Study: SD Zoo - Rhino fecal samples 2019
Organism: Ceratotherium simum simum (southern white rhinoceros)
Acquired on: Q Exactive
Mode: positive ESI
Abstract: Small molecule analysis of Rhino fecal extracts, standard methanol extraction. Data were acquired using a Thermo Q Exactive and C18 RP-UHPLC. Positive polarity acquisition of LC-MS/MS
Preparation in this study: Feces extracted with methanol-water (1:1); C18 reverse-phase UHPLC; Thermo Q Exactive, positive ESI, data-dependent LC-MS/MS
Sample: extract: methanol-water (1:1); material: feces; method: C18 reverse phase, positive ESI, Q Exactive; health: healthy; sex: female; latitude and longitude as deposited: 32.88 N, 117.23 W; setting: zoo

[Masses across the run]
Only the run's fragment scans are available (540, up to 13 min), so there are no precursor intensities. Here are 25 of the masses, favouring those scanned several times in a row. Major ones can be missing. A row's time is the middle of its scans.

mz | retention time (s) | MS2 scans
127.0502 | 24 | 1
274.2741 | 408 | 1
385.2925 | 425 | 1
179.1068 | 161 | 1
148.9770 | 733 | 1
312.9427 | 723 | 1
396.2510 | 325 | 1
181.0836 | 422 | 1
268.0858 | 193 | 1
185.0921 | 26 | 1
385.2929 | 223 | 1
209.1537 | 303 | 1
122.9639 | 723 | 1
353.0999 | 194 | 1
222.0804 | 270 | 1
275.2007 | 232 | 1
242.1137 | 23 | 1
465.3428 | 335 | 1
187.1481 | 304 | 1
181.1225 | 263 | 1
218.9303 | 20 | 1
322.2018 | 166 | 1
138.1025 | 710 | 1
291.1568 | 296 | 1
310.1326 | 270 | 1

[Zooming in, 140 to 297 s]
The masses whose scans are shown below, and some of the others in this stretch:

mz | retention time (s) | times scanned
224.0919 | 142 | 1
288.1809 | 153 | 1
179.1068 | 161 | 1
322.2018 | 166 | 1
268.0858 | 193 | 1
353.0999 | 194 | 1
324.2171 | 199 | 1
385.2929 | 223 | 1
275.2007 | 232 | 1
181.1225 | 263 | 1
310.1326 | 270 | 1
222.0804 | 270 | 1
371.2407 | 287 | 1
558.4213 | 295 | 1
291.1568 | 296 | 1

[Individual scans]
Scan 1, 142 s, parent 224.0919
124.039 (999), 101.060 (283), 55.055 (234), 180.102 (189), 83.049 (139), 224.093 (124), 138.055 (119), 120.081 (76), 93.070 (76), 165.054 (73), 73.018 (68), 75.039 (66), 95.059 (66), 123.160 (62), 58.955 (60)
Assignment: Likely formula C11H14NO4 ([M]+, ion C11H14NO4+). (p = 0.74).
Candidates for C11H14NO4 [M]+, with the chance of each: O=C(O)CCCC[n+]1cccc(C(=O)O)c1 (in silico) 0.15; other 0.85
Peak assignments: 55.055 C4H7+ (C7H7NO4 lost); 83.049 C5H7O+ (C6H7NO3 lost); 93.070 C7H9+ (C4H5NO4 lost); 101.060 C5H9O2+ (C6H5NO2 lost); 120.081 C8H10N+ (C3H4O4 lost); 124.039 C6H6NO2+ (C5H8O2 lost); 138.055 C7H8NO2+ (C4H6O2 lost); 180.102 C10H14NO2+ (CO2 lost); 224.093 C11H14NO4+ (precursor)

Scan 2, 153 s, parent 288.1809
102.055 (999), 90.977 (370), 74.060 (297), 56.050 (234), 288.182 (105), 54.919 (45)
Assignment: Likely formula C14H25NO5 ([M+H]+, ion C14H26NO5+). (p = 0.97). Class: Carboxylic acids and derivatives.
Peak assignments: 56.050 C3H6N+; 74.060 C3H8NO+; 102.055 C4H8NO2+ (C10H18O3 lost); 288.182 C14H26NO5+ (precursor)

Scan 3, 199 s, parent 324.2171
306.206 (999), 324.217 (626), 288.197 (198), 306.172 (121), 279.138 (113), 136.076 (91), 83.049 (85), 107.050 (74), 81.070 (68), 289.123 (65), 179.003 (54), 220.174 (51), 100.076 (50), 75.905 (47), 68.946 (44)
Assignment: Likely formula C18H29NO4 ([M+H]+, ion C18H30NO4+). (p = 0.83).
Peak assignments: 81.070 C6H9+; 83.049 C5H7O+; 100.076 C5H10NO+; 107.050 C7H7O+; 136.076 C8H10NO+ (C10H20O3 lost); 288.197 C18H26NO2+ (2 H2O lost); 306.206 C18H28NO3+ (H2O lost); 324.217 C18H30NO4+ (precursor)

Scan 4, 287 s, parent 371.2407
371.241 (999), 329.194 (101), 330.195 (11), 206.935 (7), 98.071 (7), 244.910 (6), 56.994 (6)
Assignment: Ion formula C18H36NaO6+; adduct and structure open. (p = 0.92).
Peak assignments: 56.994 H2NaO2+; 329.194 C15H30NaO6+ (C3H6 lost); 371.241 C18H36NaO6+ (precursor)

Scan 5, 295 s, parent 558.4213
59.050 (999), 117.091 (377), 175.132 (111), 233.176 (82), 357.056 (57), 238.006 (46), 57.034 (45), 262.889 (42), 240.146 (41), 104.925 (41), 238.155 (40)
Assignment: PPG (9), CC(O)COC(C)COC(C)COC(C)COC(C)COC(C)COC(C)COC(C)COC(C)CO; C27H56O10, [M+NH4]+. No standard was run. (p = 0.95). Class: Organooxygen compounds.
Candidates for C27H56O10 [M+NH4]+, with the chance of each: PPG (9), CC(O)COC(C)COC(C)COC(C)COC(C)COC(C)COC(C)COC(C)COC(C)CO 0.95; other 0.05
Peak assignments: 57.034 C3H5O+; 59.050 C3H7O+; 117.091 C6H13O2+; 175.132 C9H19O3+

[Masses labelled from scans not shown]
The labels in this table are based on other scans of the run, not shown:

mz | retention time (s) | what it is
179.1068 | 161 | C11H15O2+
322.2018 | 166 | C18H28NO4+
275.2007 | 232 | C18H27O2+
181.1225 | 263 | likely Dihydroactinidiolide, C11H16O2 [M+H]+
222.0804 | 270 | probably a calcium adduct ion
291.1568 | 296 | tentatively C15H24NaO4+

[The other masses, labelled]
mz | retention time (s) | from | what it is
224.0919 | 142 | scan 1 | probably C11H14NO4 [M]+
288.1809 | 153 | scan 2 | probably C14H25NO5 [M+H]+
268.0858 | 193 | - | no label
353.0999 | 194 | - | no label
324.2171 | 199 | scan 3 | probably C18H29NO4 [M+H]+
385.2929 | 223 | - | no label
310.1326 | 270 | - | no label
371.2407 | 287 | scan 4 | C18H36NaO6+
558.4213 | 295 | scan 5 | PPG (9), C27H56O10 [M+NH4]+, usually a lab contaminant